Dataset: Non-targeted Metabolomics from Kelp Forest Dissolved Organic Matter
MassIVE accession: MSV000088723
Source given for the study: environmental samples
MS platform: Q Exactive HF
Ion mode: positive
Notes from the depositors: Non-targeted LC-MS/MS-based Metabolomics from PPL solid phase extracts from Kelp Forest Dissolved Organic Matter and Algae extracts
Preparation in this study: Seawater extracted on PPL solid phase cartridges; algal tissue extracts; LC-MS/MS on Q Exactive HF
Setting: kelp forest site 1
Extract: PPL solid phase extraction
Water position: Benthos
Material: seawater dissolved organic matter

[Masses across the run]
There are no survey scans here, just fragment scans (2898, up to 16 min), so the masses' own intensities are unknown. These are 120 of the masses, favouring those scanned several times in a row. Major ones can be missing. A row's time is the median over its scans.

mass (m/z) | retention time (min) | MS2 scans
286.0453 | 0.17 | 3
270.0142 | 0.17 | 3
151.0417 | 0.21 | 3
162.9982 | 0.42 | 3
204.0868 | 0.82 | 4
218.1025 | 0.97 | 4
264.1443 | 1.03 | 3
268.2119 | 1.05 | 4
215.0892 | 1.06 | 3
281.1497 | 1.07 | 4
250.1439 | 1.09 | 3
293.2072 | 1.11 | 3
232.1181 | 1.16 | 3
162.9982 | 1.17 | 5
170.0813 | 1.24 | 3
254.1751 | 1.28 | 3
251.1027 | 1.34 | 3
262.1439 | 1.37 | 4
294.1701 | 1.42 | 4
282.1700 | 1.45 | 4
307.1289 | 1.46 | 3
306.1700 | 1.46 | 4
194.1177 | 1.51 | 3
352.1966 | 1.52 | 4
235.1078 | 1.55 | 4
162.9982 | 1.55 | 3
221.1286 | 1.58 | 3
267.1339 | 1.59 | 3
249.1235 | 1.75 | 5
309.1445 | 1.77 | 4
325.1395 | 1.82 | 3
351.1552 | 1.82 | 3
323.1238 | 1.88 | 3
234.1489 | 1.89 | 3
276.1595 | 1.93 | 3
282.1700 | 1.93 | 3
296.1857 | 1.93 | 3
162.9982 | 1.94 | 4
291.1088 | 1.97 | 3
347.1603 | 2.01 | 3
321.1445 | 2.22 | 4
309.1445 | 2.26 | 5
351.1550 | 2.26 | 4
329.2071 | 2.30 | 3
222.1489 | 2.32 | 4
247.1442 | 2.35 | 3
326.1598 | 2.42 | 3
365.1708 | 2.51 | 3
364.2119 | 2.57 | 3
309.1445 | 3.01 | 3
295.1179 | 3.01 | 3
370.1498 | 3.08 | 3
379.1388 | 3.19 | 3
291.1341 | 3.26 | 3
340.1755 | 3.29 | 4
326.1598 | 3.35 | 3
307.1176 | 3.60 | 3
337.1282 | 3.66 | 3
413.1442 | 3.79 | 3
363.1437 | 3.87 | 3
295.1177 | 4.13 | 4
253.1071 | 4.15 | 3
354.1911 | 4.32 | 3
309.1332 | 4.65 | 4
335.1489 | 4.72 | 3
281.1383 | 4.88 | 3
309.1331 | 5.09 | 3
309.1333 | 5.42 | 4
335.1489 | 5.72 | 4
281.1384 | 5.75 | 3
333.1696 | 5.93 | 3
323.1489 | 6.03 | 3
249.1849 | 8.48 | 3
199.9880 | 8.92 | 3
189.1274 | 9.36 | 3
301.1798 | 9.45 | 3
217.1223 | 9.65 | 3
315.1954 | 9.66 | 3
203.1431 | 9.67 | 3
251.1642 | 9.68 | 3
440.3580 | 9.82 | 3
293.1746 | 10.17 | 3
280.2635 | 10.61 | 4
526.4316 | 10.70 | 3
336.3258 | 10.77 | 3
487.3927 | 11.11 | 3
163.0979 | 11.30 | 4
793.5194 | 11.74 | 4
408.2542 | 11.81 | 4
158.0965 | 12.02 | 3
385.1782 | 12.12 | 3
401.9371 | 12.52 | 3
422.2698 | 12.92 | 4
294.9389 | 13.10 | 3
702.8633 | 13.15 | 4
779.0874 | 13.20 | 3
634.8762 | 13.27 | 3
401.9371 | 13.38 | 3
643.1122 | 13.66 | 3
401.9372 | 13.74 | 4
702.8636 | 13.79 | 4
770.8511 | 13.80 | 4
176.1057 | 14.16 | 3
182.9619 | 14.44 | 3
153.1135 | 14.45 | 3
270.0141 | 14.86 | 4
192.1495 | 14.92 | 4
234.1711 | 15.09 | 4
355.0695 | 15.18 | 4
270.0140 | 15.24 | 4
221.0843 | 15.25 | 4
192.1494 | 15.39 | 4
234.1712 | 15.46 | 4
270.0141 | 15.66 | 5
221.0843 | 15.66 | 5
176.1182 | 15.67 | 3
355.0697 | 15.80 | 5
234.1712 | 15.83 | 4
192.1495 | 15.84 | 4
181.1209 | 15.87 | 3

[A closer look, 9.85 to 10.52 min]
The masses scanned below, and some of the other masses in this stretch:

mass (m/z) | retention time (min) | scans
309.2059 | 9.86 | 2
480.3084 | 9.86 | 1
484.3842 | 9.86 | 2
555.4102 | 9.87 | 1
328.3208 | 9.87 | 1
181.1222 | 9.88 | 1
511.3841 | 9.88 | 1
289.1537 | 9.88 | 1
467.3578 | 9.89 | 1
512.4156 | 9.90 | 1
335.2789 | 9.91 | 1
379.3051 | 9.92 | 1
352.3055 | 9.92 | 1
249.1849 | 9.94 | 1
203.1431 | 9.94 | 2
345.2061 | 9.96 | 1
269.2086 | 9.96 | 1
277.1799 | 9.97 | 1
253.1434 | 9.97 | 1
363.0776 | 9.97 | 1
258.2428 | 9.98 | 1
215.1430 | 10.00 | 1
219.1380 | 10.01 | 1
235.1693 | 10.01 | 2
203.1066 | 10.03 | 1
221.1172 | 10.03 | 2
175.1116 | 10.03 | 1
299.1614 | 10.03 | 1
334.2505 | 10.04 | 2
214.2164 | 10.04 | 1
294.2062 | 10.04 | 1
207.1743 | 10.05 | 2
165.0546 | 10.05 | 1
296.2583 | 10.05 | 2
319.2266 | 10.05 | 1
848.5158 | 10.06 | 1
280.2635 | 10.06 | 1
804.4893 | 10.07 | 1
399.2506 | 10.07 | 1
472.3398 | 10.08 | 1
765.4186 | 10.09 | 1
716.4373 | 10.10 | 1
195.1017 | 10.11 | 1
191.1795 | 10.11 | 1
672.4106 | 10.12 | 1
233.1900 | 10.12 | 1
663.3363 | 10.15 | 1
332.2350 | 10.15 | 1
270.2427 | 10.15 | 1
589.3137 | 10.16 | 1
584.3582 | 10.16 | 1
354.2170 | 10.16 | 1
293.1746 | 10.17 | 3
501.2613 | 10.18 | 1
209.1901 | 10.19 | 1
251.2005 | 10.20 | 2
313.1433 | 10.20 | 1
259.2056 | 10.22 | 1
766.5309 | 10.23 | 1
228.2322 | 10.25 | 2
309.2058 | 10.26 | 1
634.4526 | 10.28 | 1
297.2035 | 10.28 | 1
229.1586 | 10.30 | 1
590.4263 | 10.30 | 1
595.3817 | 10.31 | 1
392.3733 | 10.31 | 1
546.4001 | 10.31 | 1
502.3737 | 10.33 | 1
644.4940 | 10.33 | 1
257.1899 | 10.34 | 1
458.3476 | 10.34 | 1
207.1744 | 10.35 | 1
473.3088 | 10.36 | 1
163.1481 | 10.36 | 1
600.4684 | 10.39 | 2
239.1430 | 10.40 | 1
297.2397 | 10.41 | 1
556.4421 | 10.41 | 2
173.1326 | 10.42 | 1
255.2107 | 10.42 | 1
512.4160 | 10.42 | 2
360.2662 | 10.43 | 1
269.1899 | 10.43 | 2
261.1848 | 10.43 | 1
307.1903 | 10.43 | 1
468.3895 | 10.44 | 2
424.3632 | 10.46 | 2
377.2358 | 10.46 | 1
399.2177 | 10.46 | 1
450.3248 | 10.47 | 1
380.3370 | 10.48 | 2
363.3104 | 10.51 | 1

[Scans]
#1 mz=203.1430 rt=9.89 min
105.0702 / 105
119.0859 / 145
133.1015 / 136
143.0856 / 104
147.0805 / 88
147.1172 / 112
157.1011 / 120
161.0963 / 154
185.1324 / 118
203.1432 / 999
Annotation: Level 3: related to the [M+H-H2O]+ ion of 8a-methyl-3,5-dimethylidene-dodecahydronaphtho[2,3-b]furan-2-one, C=C1C(=O)OC2CC3(C)CCCC(=C)C3CC12, with -C (-12.0000 Da). That gives C14H19O+. The formula is firmer than the structure.
Peaks: 105.0702 C8H9+ (C6H10O lost); 119.0859 C9H11+ (C5H8O lost); 133.1015 C10H13+ (C4H6O lost); 143.0856 C11H11+ (C3H8O lost); 147.0805 C10H11O+ (C4H8 lost); 147.1172 C11H15+ (C3H4O lost); 157.1011 C12H13+ (C2H6O lost); 161.0963 C11H13O+ (C3H6 lost); 185.1324 C14H17+ (H2O lost); 203.1432 C14H19O+ precursor

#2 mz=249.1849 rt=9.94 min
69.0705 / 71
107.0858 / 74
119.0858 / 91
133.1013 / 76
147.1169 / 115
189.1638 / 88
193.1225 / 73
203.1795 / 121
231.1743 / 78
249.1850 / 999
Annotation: Ion formula C16H25O2+; adduct and structure open.
Peaks: 69.0705 C5H9+; 107.0858 C8H11+; 119.0858 C9H11+; 133.1013 C10H13+; 147.1169 C11H15+; 189.1638 C14H21+ (C2H4O2 lost); 193.1225 C12H17O2+ (C4H8 lost); 203.1795 C15H23+ (CH2O2 lost); 231.1743 C16H23O+ (H2O lost); 249.1850 C16H25O2+ precursor

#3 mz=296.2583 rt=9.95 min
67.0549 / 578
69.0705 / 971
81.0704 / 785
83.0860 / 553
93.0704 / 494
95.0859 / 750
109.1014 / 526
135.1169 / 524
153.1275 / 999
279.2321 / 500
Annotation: Ion formula C18H34NO2+; adduct and structure open.
Peaks: 67.0549 C5H7+; 69.0705 C5H9+; 81.0704 C6H9+; 83.0860 C6H11+; 93.0704 C7H9+; 95.0859 C7H11+; 109.1014 C8H13+; 135.1169 C10H15+; 153.1275 C10H17O+; 279.2321 C18H31O2+ (NH3 lost)

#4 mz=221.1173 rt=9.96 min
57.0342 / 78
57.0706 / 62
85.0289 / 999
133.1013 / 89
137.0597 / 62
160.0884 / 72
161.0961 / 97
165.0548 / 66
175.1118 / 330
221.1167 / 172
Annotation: Ion formula C13H17O3+; adduct and structure open.
Peaks: 57.0342 C3H5O+; 57.0706 C4H9+; 85.0289 C4H5O2+; 133.1013 C10H13+ (C3H4O3 lost); 137.0597 C8H9O2+ (C5H8O lost); 161.0961 C11H13O+ (C2H4O2 lost); 165.0548 C9H9O3+ (C4H8 lost); 175.1118 C12H15O+ (CH2O2 lost); 221.1167 C13H17O3+ precursor

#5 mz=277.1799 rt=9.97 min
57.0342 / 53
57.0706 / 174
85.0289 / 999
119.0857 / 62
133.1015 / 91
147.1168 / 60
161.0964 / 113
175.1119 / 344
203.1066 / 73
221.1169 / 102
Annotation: Ion formula C17H25O3+; adduct and structure open.
Peaks: 57.0342 C3H5O+; 57.0706 C4H9+; 85.0289 C4H5O2+; 119.0857 C9H11+; 133.1015 C10H13+; 147.1168 C11H15+; 161.0964 C11H13O+; 175.1119 C12H15O+; 203.1066 C13H15O2+ (C4H10O lost); 221.1169 C13H17O3+ (C4H8 lost)

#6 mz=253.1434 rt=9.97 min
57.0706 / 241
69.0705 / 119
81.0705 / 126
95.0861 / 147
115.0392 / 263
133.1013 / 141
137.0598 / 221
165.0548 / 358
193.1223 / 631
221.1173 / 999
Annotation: C14H21O4+; most likely C14H20O4 as [M+H]+. No structure assigned.
Chance of each structure for C14H20O4 [M+H]+: COC(=O)CCC(=O)C1=C(C)C(=O)CCC1(C)C (in silico) 0.09; COC(=O)C1(C)CC2C(=O)CC1(C)C(=O)C2(C)C 0.07; none of these 0.84
Peaks: 57.0706 C4H9+; 69.0705 C5H9+; 81.0705 C6H9+; 95.0861 C7H11+; 115.0392 C5H7O3+; 133.1013 C10H13+; 137.0598 C8H9O2+; 165.0548 C9H9O3+ (C5H12O lost); 193.1223 C12H17O2+ (C2H4O2 lost); 221.1173 C13H17O3+ (CH4O lost)

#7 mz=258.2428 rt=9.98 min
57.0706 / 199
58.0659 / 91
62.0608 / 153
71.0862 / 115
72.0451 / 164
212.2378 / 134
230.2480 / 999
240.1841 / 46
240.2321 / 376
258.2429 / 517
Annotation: C15H32NO2+; most likely C15H31NO2 as [M+H]+. No structure assigned.
Chance of each structure for C15H31NO2 [M+H]+: CCCCCCCCCCCCN(C=O)CCO (in silico) 0.20; none of these 0.80
Peaks: 57.0706 C4H9+; 58.0659 C3H8N+; 62.0608 C2H8NO+; 71.0862 C5H11+; 72.0451 C3H6NO+; 212.2378 C14H30N+ (CH2O2 lost); 230.2480 C14H32NO+ (CO lost); 240.2321 C15H30NO+ (H2O lost); 258.2429 C15H32NO2+ precursor

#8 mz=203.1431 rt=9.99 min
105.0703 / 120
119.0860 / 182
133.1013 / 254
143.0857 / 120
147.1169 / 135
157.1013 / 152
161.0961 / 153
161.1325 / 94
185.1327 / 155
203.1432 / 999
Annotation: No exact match. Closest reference: Dihydrojasmonic Acid, CCCCCC1C(=O)CCC1CC(=O)O ([M+H-2H2O]+ 177.1274), shifted by +26.0157 (+C2H2). That gives C14H19O+. Reads as C2H2 more (two carbons and a double bond). Treat the relationship as a lead only.
Peaks: 105.0703 C8H9+ (C6H10O lost); 119.0860 C9H11+ (C5H8O lost); 133.1013 C10H13+ (C4H6O lost); 143.0857 C11H11+ (C3H8O lost); 147.1169 C11H15+ (C3H4O lost); 157.1013 C12H13+ (C2H6O lost); 161.0961 C11H13O+ (C3H6 lost); 161.1325 C12H17+ (C2H2O lost); 185.1327 C14H17+ (H2O lost); 203.1432 C14H19O+ precursor

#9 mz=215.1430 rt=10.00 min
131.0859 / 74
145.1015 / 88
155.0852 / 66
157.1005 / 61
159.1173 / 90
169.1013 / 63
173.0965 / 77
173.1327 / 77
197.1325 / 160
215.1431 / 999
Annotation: Ion formula C15H19O+; adduct and structure open. Class: Prenol lipids.
Peaks: 131.0859 C10H11+ (C5H8O lost); 145.1015 C11H13+ (C4H6O lost); 155.0852 C12H11+ (C3H8O lost); 159.1173 C12H15+ (C3H4O lost); 169.1013 C13H13+ (C2H6O lost); 173.0965 C12H13O+ (C3H6 lost); 173.1327 C13H17+ (C2H2O lost); 197.1325 C15H17+ (H2O lost); 215.1431 C15H19O+ precursor

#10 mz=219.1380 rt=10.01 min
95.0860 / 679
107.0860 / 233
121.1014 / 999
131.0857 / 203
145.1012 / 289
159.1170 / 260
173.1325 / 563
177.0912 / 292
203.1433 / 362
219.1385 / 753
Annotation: Ion formula C14H19O2+; adduct and structure open.
Peaks: 95.0860 C7H11+; 107.0860 C8H11+; 121.1014 C9H13+ (C5H6O2 lost); 131.0857 C10H11+ (C4H8O2 lost); 145.1012 C11H13+ (C3H6O2 lost); 159.1170 C12H15+ (C2H4O2 lost); 173.1325 C13H17+ (CH2O2 lost); 177.0912 C11H13O2+ (C3H6 lost); 219.1385 C14H19O2+ precursor

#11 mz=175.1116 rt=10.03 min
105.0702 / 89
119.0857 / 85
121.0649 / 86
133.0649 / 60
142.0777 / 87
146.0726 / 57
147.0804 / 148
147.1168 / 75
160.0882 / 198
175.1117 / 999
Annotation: Ion formula C12H15O+; adduct and structure open.
Peaks: 105.0702 C8H9+ (C4H6O lost); 119.0857 C9H11+ (C3H4O lost); 121.0649 C8H9O+ (C4H6 lost); 133.0649 C9H9O+ (C3H6 lost); 142.0777 C11H10+•; 146.0726 C10H10O+•; 147.0804 C10H11O+ (C2H4 lost); 147.1168 C11H15+ (CO lost); 160.0882 C11H12O+•; 175.1117 C12H15O+ precursor

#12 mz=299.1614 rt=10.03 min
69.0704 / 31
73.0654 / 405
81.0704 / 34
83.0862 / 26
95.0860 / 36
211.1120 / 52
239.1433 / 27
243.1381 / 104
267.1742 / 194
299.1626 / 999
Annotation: Ion formula C17H24NaO3+; adduct and structure open. This ion alone may not settle the call.
Peaks: 69.0704 C5H9+; 73.0654 C4H9O+; 81.0704 C6H9+; 83.0862 C6H11+; 95.0860 C7H11+; 211.1120 C15H15O+; 239.1433 C17H19O+; 243.1381 C16H19O2+; 299.1626 C17H24NaO3+ precursor

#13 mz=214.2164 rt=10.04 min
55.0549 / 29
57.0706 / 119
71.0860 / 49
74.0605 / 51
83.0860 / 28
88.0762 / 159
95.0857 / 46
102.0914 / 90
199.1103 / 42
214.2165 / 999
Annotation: [M+H]+ of C13H27NO; a weak lead is Tridecanamide, CCCCCCCCCCCCC(N)=O or something close to it.
Peaks: 55.0549 C4H7+; 57.0706 C4H9+; 71.0860 C5H11+; 74.0605 C3H8NO+; 83.0860 C6H11+; 88.0762 C4H10NO+; 95.0857 C7H11+; 102.0914 C5H12NO+; 214.2165 C13H28NO+ precursor

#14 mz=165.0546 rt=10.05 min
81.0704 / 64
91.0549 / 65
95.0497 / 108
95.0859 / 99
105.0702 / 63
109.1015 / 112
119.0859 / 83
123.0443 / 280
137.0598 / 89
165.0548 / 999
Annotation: Ion formula C9H9O3+; adduct and structure open.
Peaks: 81.0704 C6H9+ (C3O3 lost); 91.0549 C7H7+ (C2H2O3 lost); 95.0497 C6H7O+ (C3H2O2 lost); 123.0443 C7H7O2+ (C2H2O lost); 137.0598 C8H9O2+ (CO lost); 165.0548 C9H9O3+ precursor

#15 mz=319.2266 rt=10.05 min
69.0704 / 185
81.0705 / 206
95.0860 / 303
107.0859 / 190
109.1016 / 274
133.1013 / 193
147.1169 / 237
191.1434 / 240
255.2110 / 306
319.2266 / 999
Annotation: Ion formula C20H31O3+; adduct and structure open.
Peaks: 69.0704 C5H9+; 81.0705 C6H9+; 95.0860 C7H11+; 107.0859 C8H11+; 109.1016 C8H13+; 133.1013 C10H13+; 147.1169 C11H15+; 191.1434 C13H19O+; 255.2110 C19H27+ (CH2O2 + H2O lost); 319.2266 C20H31O3+ precursor

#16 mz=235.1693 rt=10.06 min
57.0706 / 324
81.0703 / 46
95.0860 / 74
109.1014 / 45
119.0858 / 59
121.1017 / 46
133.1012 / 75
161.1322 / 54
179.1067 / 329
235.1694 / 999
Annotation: C15H23O2+; most likely C15H22O2 as [M+H]+. No structure assigned.
Chance of each structure for C15H22O2 [M+H]+: 3,5-Ditert-butyl-4-hydroxybenzaldehyde, CC(C)(C)c1cc(C=O)cc(C(C)(C)C)c1O 0.27; 3,5-Di-tert-butylsalicylaldehyde, CC(C)(C)c1cc(C=O)c(O)c(C(C)(C)C)c1 0.08; 3,5-Di-tert-butylbenzoic acid, CC(C)(C)c1cc(C(=O)O)cc(C(C)(C)C)c1 0.04; none of these 0.61
Peaks: 57.0706 C4H9+; 81.0703 C6H9+; 95.0860 C7H11+; 109.1014 C8H13+; 119.0858 C9H11+; 121.1017 C9H13+; 133.1012 C10H13+; 161.1322 C12H17+ (C3H6O2 lost); 179.1067 C11H15O2+ (C4H8 lost); 235.1694 C15H23O2+ precursor

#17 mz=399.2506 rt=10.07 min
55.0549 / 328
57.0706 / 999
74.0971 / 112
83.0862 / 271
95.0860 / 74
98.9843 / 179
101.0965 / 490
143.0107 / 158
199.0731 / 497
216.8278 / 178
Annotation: Best structure, with high confidence: Tri(butoxyethyl)phosphate, CCCCOCCOP(=O)(OCCOCCCC)OCCOCCCC (C18H39O7P, [M+H]+). Class: Organic phosphoric acids and derivatives.
Chance of each structure for C18H39O7P [M+H]+: Tri(butoxyethyl)phosphate, CCCCOCCOP(=O)(OCCOCCCC)OCCOCCCC 0.92; none of these 0.08
Peaks: 55.0549 C4H7+; 57.0706 C4H9+ (*CCCC); 83.0862 C6H11+; 95.0860 C7H11+; 98.9843 H4O4P+; 101.0965 C6H13O+ (*CCOCCCC); 143.0107 C2H8O5P+; 199.0731 C6H16O5P+

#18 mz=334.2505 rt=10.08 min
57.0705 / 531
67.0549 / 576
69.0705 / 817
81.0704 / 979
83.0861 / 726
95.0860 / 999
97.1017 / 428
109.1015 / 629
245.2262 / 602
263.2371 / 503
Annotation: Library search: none. Formula: undetermined. By mass alone: 109.1015 C8H13+, 97.1017 C7H13+, 95.0860 C7H11+, 83.0861 C6H11+, 81.0704 C6H9+, 69.0705 C5H9+, 67.0549 C5H7+.

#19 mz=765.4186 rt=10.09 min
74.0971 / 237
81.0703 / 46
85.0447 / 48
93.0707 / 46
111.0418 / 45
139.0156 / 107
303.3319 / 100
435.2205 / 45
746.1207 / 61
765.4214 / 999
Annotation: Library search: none. Formula: undetermined. By mass alone: 81.0703 C6H9+, 74.0971 C4H12N+.

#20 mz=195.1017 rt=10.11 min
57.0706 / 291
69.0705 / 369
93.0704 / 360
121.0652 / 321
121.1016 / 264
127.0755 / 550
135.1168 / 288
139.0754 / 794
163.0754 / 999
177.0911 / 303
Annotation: Ion formula C11H15O3+; adduct and structure open.
Peaks: 57.0706 C4H9+; 69.0705 C5H9+; 93.0704 C7H9+; 121.0652 C8H9O+ (C3H6O2 lost); 121.1016 C9H13+ (C2H2O3 lost); 127.0755 C7H11O2+ (C4H4O lost); 139.0754 C8H11O2+ (C3H4O lost); 163.0754 C10H11O2+ (CH4O lost); 177.0911 C11H13O2+ (H2O lost)

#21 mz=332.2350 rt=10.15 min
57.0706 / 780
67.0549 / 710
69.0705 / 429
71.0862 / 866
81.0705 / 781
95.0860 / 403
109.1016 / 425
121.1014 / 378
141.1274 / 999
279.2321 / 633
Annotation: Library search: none. Formula: undetermined. By mass alone: 141.1274 C9H17O+, 121.1014 C9H13+, 109.1016 C8H13+, 95.0860 C7H11+, 81.0705 C6H9+, 71.0862 C5H11+, 69.0705 C5H9+.

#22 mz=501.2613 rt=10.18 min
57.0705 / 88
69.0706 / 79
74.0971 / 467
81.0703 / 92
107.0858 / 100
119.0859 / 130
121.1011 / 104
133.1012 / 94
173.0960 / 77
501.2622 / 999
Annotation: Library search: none. Formula: undetermined. By mass alone: 133.1012 C10H13+, 121.1011 C9H13+, 119.0859 C9H11+, 107.0858 C8H11+, 81.0703 C6H9+, 74.0971 C4H12N+.

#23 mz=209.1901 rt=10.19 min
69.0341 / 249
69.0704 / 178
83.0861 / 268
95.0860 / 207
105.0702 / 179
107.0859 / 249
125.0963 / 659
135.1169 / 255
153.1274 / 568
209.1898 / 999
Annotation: Ion formula C14H25O+; adduct and structure open.
Peaks: 69.0341 C4H5O+; 69.0704 C5H9+; 83.0861 C6H11+; 95.0860 C7H11+; 105.0702 C8H9+; 107.0859 C8H11+; 125.0963 C8H13O+ (C6H12 lost); 135.1169 C10H15+ (C4H10O lost); 153.1274 C10H17O+ (C4H8 lost); 209.1898 C14H25O+ precursor

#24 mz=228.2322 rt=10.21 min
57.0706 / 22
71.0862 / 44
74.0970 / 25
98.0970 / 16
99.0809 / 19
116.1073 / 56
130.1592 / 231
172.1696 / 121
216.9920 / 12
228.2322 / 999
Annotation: C14H30NO+; most likely C14H29NO as [M+H]+. No structure assigned. Class: Fatty Acyls.
Peaks: 57.0706 C4H9+; 71.0862 C5H11+; 74.0970 C4H12N+; 98.0970 C6H12N+; 99.0809 C6H11O+; 116.1073 C6H14NO+; 130.1592 C8H20N+ (C6H10O lost); 172.1696 C10H22NO+ (C4H8 lost); 228.2322 C14H30NO+ precursor

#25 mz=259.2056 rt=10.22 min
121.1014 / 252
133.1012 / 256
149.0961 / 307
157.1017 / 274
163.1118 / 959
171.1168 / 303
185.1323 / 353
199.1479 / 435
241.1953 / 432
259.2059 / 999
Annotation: Ion formula C18H27O+; adduct and structure open.
Peaks: 121.1014 C9H13+; 133.1012 C10H13+; 149.0961 C10H13O+; 157.1017 C12H13+; 163.1118 C11H15O+ (C7H12 lost); 171.1168 C13H15+ (C5H12O lost); 185.1323 C14H17+ (C4H10O lost); 199.1479 C15H19+ (C3H8O lost); 241.1953 C18H25+ (H2O lost); 259.2059 C18H27O+ precursor

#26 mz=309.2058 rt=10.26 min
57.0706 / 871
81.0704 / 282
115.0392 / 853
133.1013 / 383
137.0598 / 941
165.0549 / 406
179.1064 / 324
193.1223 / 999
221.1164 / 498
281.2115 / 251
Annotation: Ion formula C18H29O4+; adduct and structure open.
Peaks: 57.0706 C4H9+; 81.0704 C6H9+; 115.0392 C5H7O3+; 133.1013 C10H13+; 137.0598 C8H9O2+; 165.0549 C9H9O3+; 179.1064 C11H15O2+; 193.1223 C12H17O2+; 281.2115 C17H29O3+ (CO lost)

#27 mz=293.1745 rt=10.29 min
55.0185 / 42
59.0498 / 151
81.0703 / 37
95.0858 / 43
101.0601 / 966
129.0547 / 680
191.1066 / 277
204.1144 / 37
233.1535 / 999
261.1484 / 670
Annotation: C17H25O4+; most likely C17H24O4 as [M+H]+. No structure assigned.
Chance of each structure for C17H24O4 [M+H]+: COC(=O)CCCC(=O)c1cc(C(C)C)c(OC)cc1C 0.11; methyl 5-(4-ethoxy-2,3,6-trimethylphenyl)-5-oxopentanoate, CCOc1cc(C)c(C(=O)CCCC(=O)OC)c(C)c1C 0.06; none of these 0.83
Peaks: 55.0185 C3H3O+; 59.0498 C3H7O+; 95.0858 C7H11+; 101.0601 C5H9O2+; 129.0547 C6H9O3+; 191.1066 C12H15O2+; 233.1535 C15H21O2+ (C2H4O2 lost); 261.1484 C16H21O3+ (CH4O lost)

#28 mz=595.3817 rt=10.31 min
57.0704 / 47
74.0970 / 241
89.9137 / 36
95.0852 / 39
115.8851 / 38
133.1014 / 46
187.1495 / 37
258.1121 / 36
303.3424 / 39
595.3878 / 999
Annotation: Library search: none. Formula: undetermined. By mass alone: 133.1014 C10H13+, 74.0970 C4H12N+, 57.0704 C4H9+.

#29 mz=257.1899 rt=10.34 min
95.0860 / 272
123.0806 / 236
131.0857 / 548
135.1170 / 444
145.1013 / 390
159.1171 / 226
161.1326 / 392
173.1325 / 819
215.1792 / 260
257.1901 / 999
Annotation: Ion formula C18H25O+; adduct and structure open.
Peaks: 95.0860 C7H11+; 123.0806 C8H11O+; 131.0857 C10H11+; 135.1170 C10H15+; 145.1013 C11H13+; 159.1171 C12H15+ (C6H10O lost); 161.1326 C12H17+ (C6H8O lost); 173.1325 C13H17+ (C5H8O lost); 215.1792 C16H23+ (C2H2O lost); 257.1901 C18H25O+ precursor

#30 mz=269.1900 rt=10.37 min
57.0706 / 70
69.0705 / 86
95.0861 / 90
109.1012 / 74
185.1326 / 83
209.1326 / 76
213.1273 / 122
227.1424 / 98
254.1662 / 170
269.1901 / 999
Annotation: Ion formula C19H25O+; adduct and structure open.
Peaks: 57.0706 C4H9+; 69.0705 C5H9+; 95.0861 C7H11+; 109.1012 C8H13+; 185.1326 C14H17+ (C5H8O lost); 209.1326 C16H17+ (C3H8O lost); 213.1273 C15H17O+ (C4H8 lost); 254.1662 C18H22O+•; 269.1901 C19H25O+ precursor

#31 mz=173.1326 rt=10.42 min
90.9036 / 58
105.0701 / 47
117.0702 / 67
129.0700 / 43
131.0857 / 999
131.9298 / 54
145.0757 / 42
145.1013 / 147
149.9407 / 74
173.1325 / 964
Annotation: Ion formula C13H17+; adduct and structure open. May be an in-source fragment.
Peaks: 105.0701 C8H9+ (C5H8 lost); 117.0702 C9H9+ (C4H8 lost); 129.0700 C10H9+ (C3H8 lost); 131.0857 C10H11+ (C3H6 lost); 145.1013 C11H13+ (C2H4 lost); 173.1325 C13H17+ precursor

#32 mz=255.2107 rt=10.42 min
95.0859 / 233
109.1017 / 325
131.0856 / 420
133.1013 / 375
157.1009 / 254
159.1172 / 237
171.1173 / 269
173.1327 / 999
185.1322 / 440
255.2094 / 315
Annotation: Ion formula C19H27+; adduct and structure open.
Peaks: 95.0859 C7H11+; 109.1017 C8H13+; 131.0856 C10H11+; 133.1013 C10H13+; 157.1009 C12H13+ (C7H14 lost); 159.1172 C12H15+ (C7H12 lost); 171.1173 C13H15+ (C6H12 lost); 173.1327 C13H17+ (C6H10 lost); 185.1322 C14H17+ (C5H10 lost); 255.2094 C19H27+ precursor

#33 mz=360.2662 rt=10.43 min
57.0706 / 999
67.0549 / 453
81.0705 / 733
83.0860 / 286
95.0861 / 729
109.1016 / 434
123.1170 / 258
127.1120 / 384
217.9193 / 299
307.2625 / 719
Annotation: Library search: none. Formula: undetermined. By mass alone: 127.1120 C8H15O+, 123.1170 C9H15+, 109.1016 C8H13+, 95.0861 C7H11+, 83.0860 C6H11+, 81.0705 C6H9+.

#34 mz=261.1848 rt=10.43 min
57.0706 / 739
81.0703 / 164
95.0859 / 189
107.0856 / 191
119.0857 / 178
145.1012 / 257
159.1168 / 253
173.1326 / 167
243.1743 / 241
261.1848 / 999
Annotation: Ion formula C17H25O2+; adduct and structure open.
Peaks: 57.0706 C4H9+; 81.0703 C6H9+; 95.0859 C7H11+; 107.0856 C8H11+; 119.0857 C9H11+; 145.1012 C11H13+; 159.1168 C12H15+; 173.1326 C13H17+ (C4H8O2 lost); 243.1743 C17H23O+ (H2O lost); 261.1848 C17H25O2+ precursor

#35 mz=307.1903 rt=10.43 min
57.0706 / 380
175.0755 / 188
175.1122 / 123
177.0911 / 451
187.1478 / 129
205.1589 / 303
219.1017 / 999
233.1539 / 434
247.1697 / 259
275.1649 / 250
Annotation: C18H27O4+; most likely C18H26O4 as [M+H]+. No structure assigned.
Peaks: 57.0706 C4H9+; 175.0755 C11H11O2+; 175.1122 C12H15O+; 177.0911 C11H13O2+; 187.1478 C14H19+; 205.1589 C14H21O+; 219.1017 C13H15O3+ (C5H12O lost); 233.1539 C15H21O2+ (C3H6O2 lost); 247.1697 C16H23O2+ (C2H4O2 lost); 275.1649 C17H23O3+ (CH4O lost)

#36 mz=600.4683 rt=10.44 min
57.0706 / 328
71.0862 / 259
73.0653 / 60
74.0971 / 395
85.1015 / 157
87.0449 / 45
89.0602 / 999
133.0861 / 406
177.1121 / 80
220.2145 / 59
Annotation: Ion formula C30H66NO10+; adduct and structure open. Class: Organooxygen compounds.
Peaks: 57.0706 C4H9+; 71.0862 C5H11+; 73.0653 C4H9O+; 85.1015 C6H13+; 87.0449 C4H7O2+; 89.0602 C4H9O2+; 133.0861 C6H13O3+; 177.1121 C8H17O4+

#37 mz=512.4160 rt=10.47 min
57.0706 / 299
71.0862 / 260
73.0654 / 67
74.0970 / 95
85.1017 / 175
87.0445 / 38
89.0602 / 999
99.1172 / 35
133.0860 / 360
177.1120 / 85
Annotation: Ion formula C26H58NO8+; adduct and structure open. Class: Organooxygen compounds.
Peaks: 57.0706 C4H9+; 71.0862 C5H11+; 73.0654 C4H9O+; 85.1017 C6H13+; 89.0602 C4H9O2+; 133.0860 C6H13O3+; 177.1120 C8H17O4+

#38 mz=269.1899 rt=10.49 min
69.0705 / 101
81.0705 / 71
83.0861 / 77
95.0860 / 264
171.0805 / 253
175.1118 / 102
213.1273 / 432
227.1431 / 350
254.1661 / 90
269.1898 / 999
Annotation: Ion formula C19H25O+; adduct and structure open.
Peaks: 69.0705 C5H9+; 81.0705 C6H9+; 83.0861 C6H11+; 95.0860 C7H11+; 171.0805 C12H11O+ (C7H14 lost); 175.1118 C12H15O+ (C7H10 lost); 213.1273 C15H17O+ (C4H8 lost); 227.1431 C16H19O+ (C3H6 lost); 269.1898 C19H25O+ precursor

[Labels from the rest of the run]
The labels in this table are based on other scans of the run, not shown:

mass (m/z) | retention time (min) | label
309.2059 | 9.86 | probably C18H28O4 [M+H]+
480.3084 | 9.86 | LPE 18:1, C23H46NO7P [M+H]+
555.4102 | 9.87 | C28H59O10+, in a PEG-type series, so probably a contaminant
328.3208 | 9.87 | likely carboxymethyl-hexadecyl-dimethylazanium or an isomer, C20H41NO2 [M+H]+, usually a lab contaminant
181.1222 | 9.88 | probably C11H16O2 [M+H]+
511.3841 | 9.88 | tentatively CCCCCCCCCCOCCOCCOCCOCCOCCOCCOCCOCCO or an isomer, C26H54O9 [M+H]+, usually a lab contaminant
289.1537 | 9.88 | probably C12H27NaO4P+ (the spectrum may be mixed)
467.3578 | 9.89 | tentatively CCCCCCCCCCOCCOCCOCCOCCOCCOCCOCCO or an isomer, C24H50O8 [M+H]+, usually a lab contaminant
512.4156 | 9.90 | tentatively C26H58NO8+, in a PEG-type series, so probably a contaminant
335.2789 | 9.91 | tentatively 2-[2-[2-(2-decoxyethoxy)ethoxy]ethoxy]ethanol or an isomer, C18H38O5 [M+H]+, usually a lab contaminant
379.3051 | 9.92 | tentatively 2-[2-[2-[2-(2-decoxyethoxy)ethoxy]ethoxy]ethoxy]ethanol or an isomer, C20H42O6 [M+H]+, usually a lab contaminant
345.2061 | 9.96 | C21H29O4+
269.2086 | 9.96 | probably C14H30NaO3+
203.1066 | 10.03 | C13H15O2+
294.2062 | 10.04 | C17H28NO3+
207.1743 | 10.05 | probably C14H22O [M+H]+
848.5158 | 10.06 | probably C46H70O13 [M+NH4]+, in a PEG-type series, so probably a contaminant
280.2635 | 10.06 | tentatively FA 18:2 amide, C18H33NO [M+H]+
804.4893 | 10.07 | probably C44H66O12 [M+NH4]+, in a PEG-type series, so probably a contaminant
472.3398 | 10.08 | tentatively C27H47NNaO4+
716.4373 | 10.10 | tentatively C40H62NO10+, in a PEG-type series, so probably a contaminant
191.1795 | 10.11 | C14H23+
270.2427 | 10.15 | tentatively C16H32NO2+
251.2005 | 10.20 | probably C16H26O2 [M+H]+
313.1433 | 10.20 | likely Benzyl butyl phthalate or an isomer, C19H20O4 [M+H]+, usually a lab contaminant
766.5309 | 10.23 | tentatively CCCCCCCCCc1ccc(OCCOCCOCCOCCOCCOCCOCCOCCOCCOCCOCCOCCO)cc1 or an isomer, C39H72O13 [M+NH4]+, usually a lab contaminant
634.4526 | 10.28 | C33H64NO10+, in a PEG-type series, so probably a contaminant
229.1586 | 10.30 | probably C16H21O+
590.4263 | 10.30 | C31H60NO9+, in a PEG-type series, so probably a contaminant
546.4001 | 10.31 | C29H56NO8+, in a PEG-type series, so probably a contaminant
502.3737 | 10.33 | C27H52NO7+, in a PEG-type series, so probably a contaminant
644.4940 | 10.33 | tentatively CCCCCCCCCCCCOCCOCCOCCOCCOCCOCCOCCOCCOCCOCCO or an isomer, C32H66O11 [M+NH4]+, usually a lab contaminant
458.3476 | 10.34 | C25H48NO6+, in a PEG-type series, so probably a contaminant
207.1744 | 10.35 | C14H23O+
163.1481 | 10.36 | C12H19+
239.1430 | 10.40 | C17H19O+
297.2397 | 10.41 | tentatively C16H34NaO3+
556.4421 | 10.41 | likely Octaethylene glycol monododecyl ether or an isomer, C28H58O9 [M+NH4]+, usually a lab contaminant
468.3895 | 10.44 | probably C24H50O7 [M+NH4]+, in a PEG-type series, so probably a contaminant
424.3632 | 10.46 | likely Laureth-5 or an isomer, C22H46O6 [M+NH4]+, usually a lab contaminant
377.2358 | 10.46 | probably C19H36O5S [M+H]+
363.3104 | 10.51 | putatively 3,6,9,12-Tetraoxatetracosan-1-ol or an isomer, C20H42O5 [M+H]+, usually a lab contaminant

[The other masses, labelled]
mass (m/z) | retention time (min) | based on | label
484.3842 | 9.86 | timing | probably [M+NH4]+ of the molecule that gives 467.3578 (tentatively CCCCCCCCCCOCCOCCOCCOCCOCCOCCOCCO or an isomer), usually a lab contaminant
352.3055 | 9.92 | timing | probably [M+NH4]+ of the molecule that gives 335.2789 (C18H38O5), usually a lab contaminant
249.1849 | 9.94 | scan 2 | C16H25O2+
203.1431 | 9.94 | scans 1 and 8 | C14H19O+
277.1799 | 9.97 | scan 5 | C17H25O3+
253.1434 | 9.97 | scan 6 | probably C14H20O4 [M+H]+
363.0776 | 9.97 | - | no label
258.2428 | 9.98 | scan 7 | probably C15H31NO2 [M+H]+
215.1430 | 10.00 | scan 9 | C15H19O+
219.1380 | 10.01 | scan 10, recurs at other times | C14H19O2+ (perhaps background, or a peak's tail)
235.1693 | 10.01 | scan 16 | probably C15H22O2 [M+H]+
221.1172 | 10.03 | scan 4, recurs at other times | C13H17O3+ (perhaps background, or a peak's tail)
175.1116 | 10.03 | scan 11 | C12H15O+
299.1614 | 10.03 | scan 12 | probably C17H24NaO3+
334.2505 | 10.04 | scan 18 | no label
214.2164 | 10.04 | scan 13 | tentatively Tridecanamide or an isomer, C13H27NO [M+H]+
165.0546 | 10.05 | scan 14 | C9H9O3+
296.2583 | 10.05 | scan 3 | C18H34NO2+
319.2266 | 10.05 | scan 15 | C20H31O3+
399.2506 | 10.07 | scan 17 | Tri(butoxyethyl)phosphate, C18H39O7P [M+H]+, usually a lab contaminant
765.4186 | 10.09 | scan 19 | no label
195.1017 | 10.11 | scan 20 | C11H15O3+
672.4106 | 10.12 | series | probably a PEG-type polymer or detergent, one of a series 44.026 Da apart in neutral mass
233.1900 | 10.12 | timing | probably [M+H-H2O]+ of the molecule that gives 251.2005 (C16H26O2)
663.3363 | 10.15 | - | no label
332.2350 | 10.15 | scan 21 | no label
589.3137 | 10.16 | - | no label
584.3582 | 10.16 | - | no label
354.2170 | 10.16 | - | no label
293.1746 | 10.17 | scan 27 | probably C17H24O4 [M+H]+
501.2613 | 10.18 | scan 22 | no label
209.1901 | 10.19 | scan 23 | C14H25O+
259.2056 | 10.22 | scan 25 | C18H27O+
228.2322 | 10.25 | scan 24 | probably C14H29NO [M+H]+
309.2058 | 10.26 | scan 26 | C18H29O4+
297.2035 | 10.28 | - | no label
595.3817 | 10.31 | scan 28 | no label
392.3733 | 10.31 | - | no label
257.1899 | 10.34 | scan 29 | C18H25O+
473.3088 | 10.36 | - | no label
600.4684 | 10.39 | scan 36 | C30H66NO10+, in a PEG-type series, so probably a contaminant
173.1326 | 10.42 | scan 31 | C13H17+
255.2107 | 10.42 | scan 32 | C19H27+
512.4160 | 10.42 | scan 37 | C26H58NO8+, in a PEG-type series, so probably a contaminant
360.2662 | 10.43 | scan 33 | no label
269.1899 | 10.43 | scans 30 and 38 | C19H25O+
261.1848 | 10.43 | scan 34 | C17H25O2+
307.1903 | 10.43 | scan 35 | probably C18H26O4 [M+H]+
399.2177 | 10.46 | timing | probably [M+Na]+ of the molecule that gives 377.2358 (C19H36O5S)
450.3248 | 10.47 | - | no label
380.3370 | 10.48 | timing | probably [M+NH4]+ of the molecule that gives 363.3104 (putatively 3,6,9,12-Tetraoxatetracosan-1-ol or an isomer), usually a lab contaminant

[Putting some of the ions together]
- At 9.89 min, 2 masses probably come from one molecule, tentatively CCCCCCCCCCOCCOCCOCCOCCOCCOCCOCCO or an isomer (C24H50O8), usually a lab contaminant: 467.3578 [M+H]+ and 484.3842 [M+NH4]+.
- At 9.91 min, 2 masses probably come from one molecule, tentatively 2-[2-[2-(2-decoxyethoxy)ethoxy]ethoxy]ethanol or an isomer (C18H38O5), usually a lab contaminant: 335.2789 [M+H]+ and 352.3055 [M+NH4]+.
- At 10.20 min, 2 masses probably come from one molecule, C16H26O2: 251.2005 [M+H]+ and 233.1900 [M+H-H2O]+.
- At 10.46 min, 2 masses probably come from one molecule, C19H36O5S: 377.2358 [M+H]+ and 399.2177 [M+Na]+.
- At 10.51 min, 2 masses probably come from one molecule, putatively 3,6,9,12-Tetraoxatetracosan-1-ol or an isomer (C20H42O5), usually a lab contaminant: 363.3104 [M+H]+ and 380.3370 [M+NH4]+.